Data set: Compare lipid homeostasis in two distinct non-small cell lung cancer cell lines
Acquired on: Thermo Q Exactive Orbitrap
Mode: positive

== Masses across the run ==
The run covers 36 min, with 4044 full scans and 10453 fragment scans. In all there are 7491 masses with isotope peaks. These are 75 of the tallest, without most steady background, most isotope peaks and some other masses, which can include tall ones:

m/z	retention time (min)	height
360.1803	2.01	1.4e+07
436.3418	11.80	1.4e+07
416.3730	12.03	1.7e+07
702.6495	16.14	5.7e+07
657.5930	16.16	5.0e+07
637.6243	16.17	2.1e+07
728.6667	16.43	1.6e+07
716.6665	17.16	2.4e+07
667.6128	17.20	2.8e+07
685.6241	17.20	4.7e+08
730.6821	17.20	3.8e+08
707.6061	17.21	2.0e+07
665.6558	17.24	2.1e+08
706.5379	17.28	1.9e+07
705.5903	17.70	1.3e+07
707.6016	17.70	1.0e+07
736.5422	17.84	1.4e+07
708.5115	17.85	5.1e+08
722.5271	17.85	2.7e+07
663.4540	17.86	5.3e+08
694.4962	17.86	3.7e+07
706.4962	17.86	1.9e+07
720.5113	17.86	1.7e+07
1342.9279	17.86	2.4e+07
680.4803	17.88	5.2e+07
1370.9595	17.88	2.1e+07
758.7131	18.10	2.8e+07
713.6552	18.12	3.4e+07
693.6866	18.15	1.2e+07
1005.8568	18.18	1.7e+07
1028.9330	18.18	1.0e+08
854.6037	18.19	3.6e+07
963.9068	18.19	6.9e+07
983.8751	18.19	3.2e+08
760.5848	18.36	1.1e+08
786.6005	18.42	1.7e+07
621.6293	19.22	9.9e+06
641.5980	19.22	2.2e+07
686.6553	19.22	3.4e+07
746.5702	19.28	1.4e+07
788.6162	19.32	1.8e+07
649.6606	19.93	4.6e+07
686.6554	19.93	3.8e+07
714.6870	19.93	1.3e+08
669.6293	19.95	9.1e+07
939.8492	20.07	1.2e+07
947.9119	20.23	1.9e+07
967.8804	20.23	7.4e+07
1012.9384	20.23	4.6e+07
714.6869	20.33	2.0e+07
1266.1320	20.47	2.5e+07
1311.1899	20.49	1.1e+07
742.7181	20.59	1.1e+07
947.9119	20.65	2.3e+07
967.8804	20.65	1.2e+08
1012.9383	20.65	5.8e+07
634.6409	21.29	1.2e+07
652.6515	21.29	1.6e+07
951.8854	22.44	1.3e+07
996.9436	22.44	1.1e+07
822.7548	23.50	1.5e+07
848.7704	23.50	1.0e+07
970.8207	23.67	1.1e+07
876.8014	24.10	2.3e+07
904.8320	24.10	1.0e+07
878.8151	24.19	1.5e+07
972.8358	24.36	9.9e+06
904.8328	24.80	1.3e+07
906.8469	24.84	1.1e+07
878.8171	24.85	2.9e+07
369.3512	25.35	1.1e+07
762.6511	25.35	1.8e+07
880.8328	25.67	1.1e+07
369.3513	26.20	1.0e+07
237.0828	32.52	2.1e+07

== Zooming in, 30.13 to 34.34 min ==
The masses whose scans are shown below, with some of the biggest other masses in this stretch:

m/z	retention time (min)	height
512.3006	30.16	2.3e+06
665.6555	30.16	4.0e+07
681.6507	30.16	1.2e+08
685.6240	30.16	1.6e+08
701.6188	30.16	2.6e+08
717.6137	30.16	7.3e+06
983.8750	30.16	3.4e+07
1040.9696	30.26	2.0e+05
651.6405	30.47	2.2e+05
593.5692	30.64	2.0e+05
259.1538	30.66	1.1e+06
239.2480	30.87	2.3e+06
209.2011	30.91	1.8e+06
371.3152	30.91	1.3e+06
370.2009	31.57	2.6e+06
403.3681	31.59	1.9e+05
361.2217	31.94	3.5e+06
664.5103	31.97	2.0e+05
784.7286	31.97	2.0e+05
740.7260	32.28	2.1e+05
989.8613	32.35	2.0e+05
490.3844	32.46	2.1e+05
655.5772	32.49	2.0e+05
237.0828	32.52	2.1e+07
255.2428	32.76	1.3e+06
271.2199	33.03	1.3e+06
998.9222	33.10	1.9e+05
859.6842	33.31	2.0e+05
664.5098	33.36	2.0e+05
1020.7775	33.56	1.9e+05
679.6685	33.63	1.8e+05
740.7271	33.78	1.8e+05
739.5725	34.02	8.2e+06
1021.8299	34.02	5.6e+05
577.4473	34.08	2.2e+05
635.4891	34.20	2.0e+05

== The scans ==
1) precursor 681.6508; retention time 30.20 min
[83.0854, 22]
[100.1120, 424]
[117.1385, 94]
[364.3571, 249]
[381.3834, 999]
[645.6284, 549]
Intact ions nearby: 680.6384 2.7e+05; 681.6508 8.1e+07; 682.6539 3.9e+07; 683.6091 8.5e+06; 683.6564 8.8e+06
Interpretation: [M+H]+ of C42H84N2O4; a weak lead is CCCCCCC(O)CCCCCCCCCCC(=O)NCCCCCCNC(=O)CCCCCCCCCCC(O)CCCCCC or something close to it. (p = 0.51). Class: Fatty Acyls.
Peak formulas, by exact mass: 100.1120 C6H14N+; 117.1385 C6H17N2+; 364.3571 C24H46NO+; 381.3834 C24H49N2O+; 645.6284 C42H81N2O2+ loss of 2 H2O

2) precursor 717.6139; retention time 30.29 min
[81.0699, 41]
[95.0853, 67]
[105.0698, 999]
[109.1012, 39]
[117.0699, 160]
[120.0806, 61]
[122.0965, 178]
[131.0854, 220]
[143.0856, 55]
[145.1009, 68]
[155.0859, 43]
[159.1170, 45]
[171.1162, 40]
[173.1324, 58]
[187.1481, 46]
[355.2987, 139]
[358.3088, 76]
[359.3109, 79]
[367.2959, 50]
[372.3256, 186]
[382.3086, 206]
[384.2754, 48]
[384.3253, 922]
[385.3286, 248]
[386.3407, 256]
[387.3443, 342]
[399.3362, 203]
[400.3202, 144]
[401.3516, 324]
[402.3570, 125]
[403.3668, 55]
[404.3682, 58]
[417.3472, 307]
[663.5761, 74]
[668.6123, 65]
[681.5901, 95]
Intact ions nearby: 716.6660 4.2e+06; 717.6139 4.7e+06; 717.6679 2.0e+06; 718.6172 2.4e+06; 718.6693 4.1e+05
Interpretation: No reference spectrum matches. No formula scored well. Fragments with one fitting formula: 173.1324 C13H17+, 145.1009 C11H13+, 143.0856 C11H11+, 131.0854 C10H11+, 122.0965 C8H12N+, 120.0806 C8H10N+, 117.0699 C9H9+, 105.0698 C8H9+, 95.0853 C7H11+.

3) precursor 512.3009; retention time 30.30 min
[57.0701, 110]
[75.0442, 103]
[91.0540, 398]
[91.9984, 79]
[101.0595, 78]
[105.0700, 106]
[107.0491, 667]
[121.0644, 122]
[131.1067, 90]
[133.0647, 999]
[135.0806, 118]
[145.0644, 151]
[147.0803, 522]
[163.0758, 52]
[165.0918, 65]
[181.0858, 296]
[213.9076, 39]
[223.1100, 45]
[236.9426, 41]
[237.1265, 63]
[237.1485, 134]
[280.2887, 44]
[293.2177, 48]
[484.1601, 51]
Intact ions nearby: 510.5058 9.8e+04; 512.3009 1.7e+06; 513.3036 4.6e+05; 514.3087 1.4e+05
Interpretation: Ion formula probably C30H42NO6+. (p = 0.66).
Peak formulas, by exact mass: 57.0701 C4H9+; 75.0442 C3H7O2+; 91.0540 C7H7+; 101.0595 C5H9O2+; 105.0700 C8H9+; 107.0491 C7H7O+; 121.0644 C8H9O+; 131.1067 C7H15O2+; 133.0647 C9H9O+; 135.0806 C9H11O+; 145.0644 C10H9O+; 147.0803 C10H11O+; 163.0758 C10H11O2+; 165.0918 C10H13O2+; 181.0858 C10H13O3+; 237.1265 C17H17O+; 237.1485 C14H21O3+

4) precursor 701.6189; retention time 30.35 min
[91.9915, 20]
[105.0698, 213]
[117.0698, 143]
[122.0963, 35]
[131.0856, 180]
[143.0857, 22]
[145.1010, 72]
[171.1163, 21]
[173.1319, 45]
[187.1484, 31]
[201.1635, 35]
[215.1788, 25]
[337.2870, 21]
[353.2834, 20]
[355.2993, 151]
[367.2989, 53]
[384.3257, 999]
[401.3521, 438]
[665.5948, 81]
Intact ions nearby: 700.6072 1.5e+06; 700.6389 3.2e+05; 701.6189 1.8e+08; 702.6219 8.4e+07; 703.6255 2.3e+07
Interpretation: [M+H]+ of C44H80N2O4; a weak lead is CCCCCCC(O)CCCCCCCCCCC(=O)NCc1cccc(CNC(=O)CCCCCCCCCCC(O)CCCCCC)c1 or something close to it. (p = 0.54). Class: Fatty Acyls.
Peak formulas, by exact mass: 105.0698 C8H9+; 117.0698 C9H9+; 131.0856 C10H11+; 145.1010 C11H13+; 173.1319 C13H17+; 355.2993 C25H39O+; 367.2989 C26H39O+; 384.3257 C26H42NO+; 401.3521 C26H45N2O+; 665.5948 C44H77N2O2+ loss of 2 H2O

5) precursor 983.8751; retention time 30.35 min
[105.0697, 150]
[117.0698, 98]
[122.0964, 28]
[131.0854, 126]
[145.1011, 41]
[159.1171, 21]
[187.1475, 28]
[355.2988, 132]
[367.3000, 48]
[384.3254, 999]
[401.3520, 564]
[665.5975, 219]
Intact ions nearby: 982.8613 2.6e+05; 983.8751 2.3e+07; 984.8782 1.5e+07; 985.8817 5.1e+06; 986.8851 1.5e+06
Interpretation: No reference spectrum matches. No formula scored well. Fragments with one fitting formula: 131.0854 C10H11+, 117.0698 C9H9+, 105.0697 C8H9+.

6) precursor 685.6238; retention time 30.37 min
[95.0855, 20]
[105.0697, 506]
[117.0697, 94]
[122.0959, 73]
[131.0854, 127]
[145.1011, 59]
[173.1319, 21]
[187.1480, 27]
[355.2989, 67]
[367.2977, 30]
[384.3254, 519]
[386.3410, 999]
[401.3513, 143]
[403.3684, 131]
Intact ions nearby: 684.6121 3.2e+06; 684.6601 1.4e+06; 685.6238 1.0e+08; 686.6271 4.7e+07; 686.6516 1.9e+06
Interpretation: Ion formula probably C44H81N2O3+. (p = 0.67).
Peak formulas, by exact mass: 105.0697 C8H9+; 117.0697 C9H9+; 122.0959 C8H12N+; 131.0854 C10H11+; 145.1011 C11H13+; 355.2989 C25H39O+; 384.3254 C26H42NO+; 386.3410 C26H44NO+; 401.3513 C26H45N2O+; 403.3684 C26H47N2O+
Structure candidates for C44H80N2O3 [M+H]+, most likely first: CCCCCCCCCCCCCCCCCC(=O)NCc1cccc(CNC(=O)CCCCCCCCCCC(O)CCCCCC)c1, p=15%; CCCCCCCCCCCCCCCCCC(=O)NCc1ccc(CNC(=O)CCCCCCCCCCC(O)CCCCCC)cc1 (in silico), p=4%; not listed, p=81%

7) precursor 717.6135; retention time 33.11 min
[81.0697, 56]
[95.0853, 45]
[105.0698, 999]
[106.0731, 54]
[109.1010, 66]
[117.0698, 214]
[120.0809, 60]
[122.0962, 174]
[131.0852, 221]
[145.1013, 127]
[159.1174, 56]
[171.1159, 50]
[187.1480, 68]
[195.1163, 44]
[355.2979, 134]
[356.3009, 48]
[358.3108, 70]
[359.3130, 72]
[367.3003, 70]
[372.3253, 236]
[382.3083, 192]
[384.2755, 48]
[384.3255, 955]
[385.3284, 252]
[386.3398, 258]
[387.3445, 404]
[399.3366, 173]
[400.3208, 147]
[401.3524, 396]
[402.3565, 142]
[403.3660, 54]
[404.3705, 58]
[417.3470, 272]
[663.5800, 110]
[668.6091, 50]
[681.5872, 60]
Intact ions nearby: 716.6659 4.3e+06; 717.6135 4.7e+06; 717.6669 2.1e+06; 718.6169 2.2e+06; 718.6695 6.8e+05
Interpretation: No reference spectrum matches. No formula scored well. Mass differences fit 3 H2O to 663.5800. Fragments with one fitting formula: 145.1013 C11H13+, 131.0852 C10H11+, 122.0962 C8H12N+, 120.0809 C8H10N+, 117.0698 C9H9+, 109.1010 C8H13+, 105.0698 C8H9+, 81.0697 C6H9+.

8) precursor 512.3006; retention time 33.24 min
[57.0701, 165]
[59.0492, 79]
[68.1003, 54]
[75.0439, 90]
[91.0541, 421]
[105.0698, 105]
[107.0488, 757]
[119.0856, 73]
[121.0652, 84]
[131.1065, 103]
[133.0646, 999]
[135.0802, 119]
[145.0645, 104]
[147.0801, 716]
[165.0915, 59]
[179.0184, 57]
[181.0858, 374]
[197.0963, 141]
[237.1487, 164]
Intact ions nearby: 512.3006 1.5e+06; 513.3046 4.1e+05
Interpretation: Ion formula probably C30H42NO6+. (p = 0.66).
Peak formulas, by exact mass: 57.0701 C4H9+; 59.0492 C3H7O+; 75.0439 C3H7O2+; 91.0541 C7H7+; 105.0698 C8H9+; 107.0488 C7H7O+; 119.0856 C9H11+; 121.0652 C8H9O+; 131.1065 C7H15O2+; 133.0646 C9H9O+; 135.0802 C9H11O+; 145.0645 C10H9O+; 147.0801 C10H11O+; 165.0915 C10H13O2+; 181.0858 C10H13O3+; 197.0963 C14H13O+; 237.1487 C14H21O3+

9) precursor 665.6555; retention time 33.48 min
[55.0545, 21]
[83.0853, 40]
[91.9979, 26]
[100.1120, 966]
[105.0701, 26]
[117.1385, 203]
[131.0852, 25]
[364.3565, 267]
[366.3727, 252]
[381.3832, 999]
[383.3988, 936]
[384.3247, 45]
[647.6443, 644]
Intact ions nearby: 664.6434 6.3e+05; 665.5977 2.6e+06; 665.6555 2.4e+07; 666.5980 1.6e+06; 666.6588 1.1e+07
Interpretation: C42H85N2O3+; most likely C42H84N2O3 as [M+H]+. No structure assigned. (p = 0.99). Class: Fatty Acyls.
Peak formulas, by exact mass: 83.0853 C6H11+; 100.1120 C6H14N+; 117.1385 C6H17N2+; 364.3565 C24H46NO+; 366.3727 C24H48NO+; 381.3832 C24H49N2O+; 383.3988 C24H51N2O+; 647.6443 C42H83N2O2+ loss of H2O
Structure candidates for C42H84N2O3 [M+H]+, most likely first: CCCCCCCCCCCCCCCCCC(=O)NCCCCCCNC(=O)CCCCCCCCCCC(O)CCCCCC (in silico), p=18%; CCCCCCCCCCCCCCCCCC(=O)NCCCCCCNC(=O)CC(O)CCCCCCCCCCCCCCC (in silico), p=3%; not listed, p=79%

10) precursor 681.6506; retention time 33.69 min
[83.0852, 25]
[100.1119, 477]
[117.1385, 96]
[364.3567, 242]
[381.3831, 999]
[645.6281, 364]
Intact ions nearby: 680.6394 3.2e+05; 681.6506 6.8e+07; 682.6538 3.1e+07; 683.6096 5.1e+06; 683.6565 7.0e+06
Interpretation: [M+H]+ of C42H84N2O4; a weak lead is CCCCCCC(O)CCCCCCCCCCC(=O)NCCCCCCNC(=O)CCCCCCCCCCC(O)CCCCCC or something close to it. (p = 0.51). Class: Fatty Acyls.
Peak formulas, by exact mass: 100.1119 C6H14N+; 117.1385 C6H17N2+; 364.3567 C24H46NO+; 381.3831 C24H49N2O+; 645.6281 C42H81N2O2+ loss of 2 H2O

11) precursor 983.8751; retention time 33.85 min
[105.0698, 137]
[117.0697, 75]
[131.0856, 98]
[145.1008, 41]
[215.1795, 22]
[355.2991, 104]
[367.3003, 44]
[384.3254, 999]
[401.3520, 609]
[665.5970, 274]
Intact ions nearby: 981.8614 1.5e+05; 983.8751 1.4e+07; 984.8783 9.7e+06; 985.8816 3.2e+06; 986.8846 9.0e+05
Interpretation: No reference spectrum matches. No formula scored well. Fragments with one fitting formula: 131.0856 C10H11+, 117.0697 C9H9+, 105.0698 C8H9+.

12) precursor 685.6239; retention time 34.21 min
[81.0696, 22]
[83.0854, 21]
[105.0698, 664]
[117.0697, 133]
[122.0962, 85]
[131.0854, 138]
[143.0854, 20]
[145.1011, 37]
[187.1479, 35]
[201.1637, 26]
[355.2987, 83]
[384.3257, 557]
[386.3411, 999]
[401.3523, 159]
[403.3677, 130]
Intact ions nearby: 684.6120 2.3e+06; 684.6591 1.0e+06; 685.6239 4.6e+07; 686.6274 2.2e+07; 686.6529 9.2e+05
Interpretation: Ion formula probably C44H81N2O3+. (p = 0.67).
Peak formulas, by exact mass: 105.0698 C8H9+; 117.0697 C9H9+; 122.0962 C8H12N+; 131.0854 C10H11+; 355.2987 C25H39O+; 384.3257 C26H42NO+; 386.3411 C26H44NO+; 401.3523 C26H45N2O+; 403.3677 C26H47N2O+
Structure candidates for C44H80N2O3 [M+H]+, most likely first: CCCCCCCCCCCCCCCCCC(=O)NCc1cccc(CNC(=O)CCCCCCCCCCC(O)CCCCCC)c1, p=15%; CCCCCCCCCCCCCCCCCC(=O)NCc1ccc(CNC(=O)CCCCCCCCCCC(O)CCCCCC)cc1 (in silico), p=4%; not listed, p=81%

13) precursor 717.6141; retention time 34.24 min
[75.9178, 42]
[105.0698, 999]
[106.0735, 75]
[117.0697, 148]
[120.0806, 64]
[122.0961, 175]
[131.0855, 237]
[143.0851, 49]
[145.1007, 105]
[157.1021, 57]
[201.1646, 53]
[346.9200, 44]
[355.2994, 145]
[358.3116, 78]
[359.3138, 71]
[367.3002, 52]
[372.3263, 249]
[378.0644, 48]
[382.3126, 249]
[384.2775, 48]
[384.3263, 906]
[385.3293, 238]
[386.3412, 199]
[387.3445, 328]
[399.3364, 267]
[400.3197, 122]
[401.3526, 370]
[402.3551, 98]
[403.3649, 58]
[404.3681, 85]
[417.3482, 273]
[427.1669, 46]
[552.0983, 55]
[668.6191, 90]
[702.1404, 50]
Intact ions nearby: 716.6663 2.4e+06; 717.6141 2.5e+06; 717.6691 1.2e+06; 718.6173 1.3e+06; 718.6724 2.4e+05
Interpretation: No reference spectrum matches. No formula scored well. Fragments with one fitting formula: 145.1007 C11H13+, 131.0855 C10H11+, 122.0961 C8H12N+, 120.0806 C8H10N+, 117.0697 C9H9+, 105.0698 C8H9+.

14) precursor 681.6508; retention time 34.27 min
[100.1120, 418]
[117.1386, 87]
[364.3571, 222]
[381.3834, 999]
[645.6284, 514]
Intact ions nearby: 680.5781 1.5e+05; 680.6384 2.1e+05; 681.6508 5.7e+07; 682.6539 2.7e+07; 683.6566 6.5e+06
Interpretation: [M+H]+ of C42H84N2O4; a weak lead is CCCCCCC(O)CCCCCCCCCCC(=O)NCCCCCCNC(=O)CCCCCCCCCCC(O)CCCCCC or something close to it. (p = 0.51). Class: Fatty Acyls.
Peak formulas, by exact mass: 100.1120 C6H14N+; 117.1386 C6H17N2+; 364.3571 C24H46NO+; 381.3834 C24H49N2O+; 645.6284 C42H81N2O2+ loss of 2 H2O

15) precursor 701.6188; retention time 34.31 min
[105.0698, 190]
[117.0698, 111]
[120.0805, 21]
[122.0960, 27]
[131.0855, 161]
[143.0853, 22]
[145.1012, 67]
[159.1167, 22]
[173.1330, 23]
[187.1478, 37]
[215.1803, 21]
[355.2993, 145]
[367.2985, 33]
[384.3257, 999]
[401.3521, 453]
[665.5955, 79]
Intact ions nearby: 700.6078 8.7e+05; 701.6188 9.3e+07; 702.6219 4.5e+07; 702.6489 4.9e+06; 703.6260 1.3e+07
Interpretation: [M+H]+ of C44H80N2O4; a weak lead is CCCCCCC(O)CCCCCCCCCCC(=O)NCc1cccc(CNC(=O)CCCCCCCCCCC(O)CCCCCC)c1 or something close to it. (p = 0.54). Class: Fatty Acyls.
Peak formulas, by exact mass: 105.0698 C8H9+; 117.0698 C9H9+; 131.0855 C10H11+; 145.1012 C11H13+; 355.2993 C25H39O+; 384.3257 C26H42NO+; 401.3521 C26H45N2O+; 665.5955 C44H77N2O2+ loss of 2 H2O

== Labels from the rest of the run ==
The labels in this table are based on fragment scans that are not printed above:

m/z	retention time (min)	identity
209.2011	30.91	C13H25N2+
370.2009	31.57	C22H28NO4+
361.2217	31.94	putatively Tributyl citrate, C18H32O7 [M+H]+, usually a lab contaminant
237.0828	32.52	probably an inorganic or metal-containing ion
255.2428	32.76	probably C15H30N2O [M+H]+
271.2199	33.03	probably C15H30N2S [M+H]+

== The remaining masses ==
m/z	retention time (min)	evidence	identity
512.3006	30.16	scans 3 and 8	tentatively C30H42NO6+
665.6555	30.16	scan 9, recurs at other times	probably C42H84N2O3 [M+H]+ (perhaps background, or a peak's tail)
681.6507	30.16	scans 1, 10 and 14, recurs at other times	tentatively CCCCCCC(O)CCCCCCCCCCC(=O)NCCCCCCNC(=O)CCCCCCCCCCC(O)CCCCCC or an isomer, C42H84N2O4 [M+H]+, usually a lab contaminant (perhaps background, or a peak's tail)
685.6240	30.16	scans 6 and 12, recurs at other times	tentatively C44H81N2O3+ (perhaps background, or a peak's tail)
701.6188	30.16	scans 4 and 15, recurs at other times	tentatively CCCCCCC(O)CCCCCCCCCCC(=O)NCc1cccc(CNC(=O)CCCCCCCCCCC(O)CCCCCC)c1 or an isomer, C44H80N2O4 [M+H]+, usually a lab contaminant (perhaps background, or a peak's tail)
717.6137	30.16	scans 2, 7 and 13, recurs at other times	no label (perhaps background, or a peak's tail)
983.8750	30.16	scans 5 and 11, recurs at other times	no label (perhaps background, or a peak's tail)
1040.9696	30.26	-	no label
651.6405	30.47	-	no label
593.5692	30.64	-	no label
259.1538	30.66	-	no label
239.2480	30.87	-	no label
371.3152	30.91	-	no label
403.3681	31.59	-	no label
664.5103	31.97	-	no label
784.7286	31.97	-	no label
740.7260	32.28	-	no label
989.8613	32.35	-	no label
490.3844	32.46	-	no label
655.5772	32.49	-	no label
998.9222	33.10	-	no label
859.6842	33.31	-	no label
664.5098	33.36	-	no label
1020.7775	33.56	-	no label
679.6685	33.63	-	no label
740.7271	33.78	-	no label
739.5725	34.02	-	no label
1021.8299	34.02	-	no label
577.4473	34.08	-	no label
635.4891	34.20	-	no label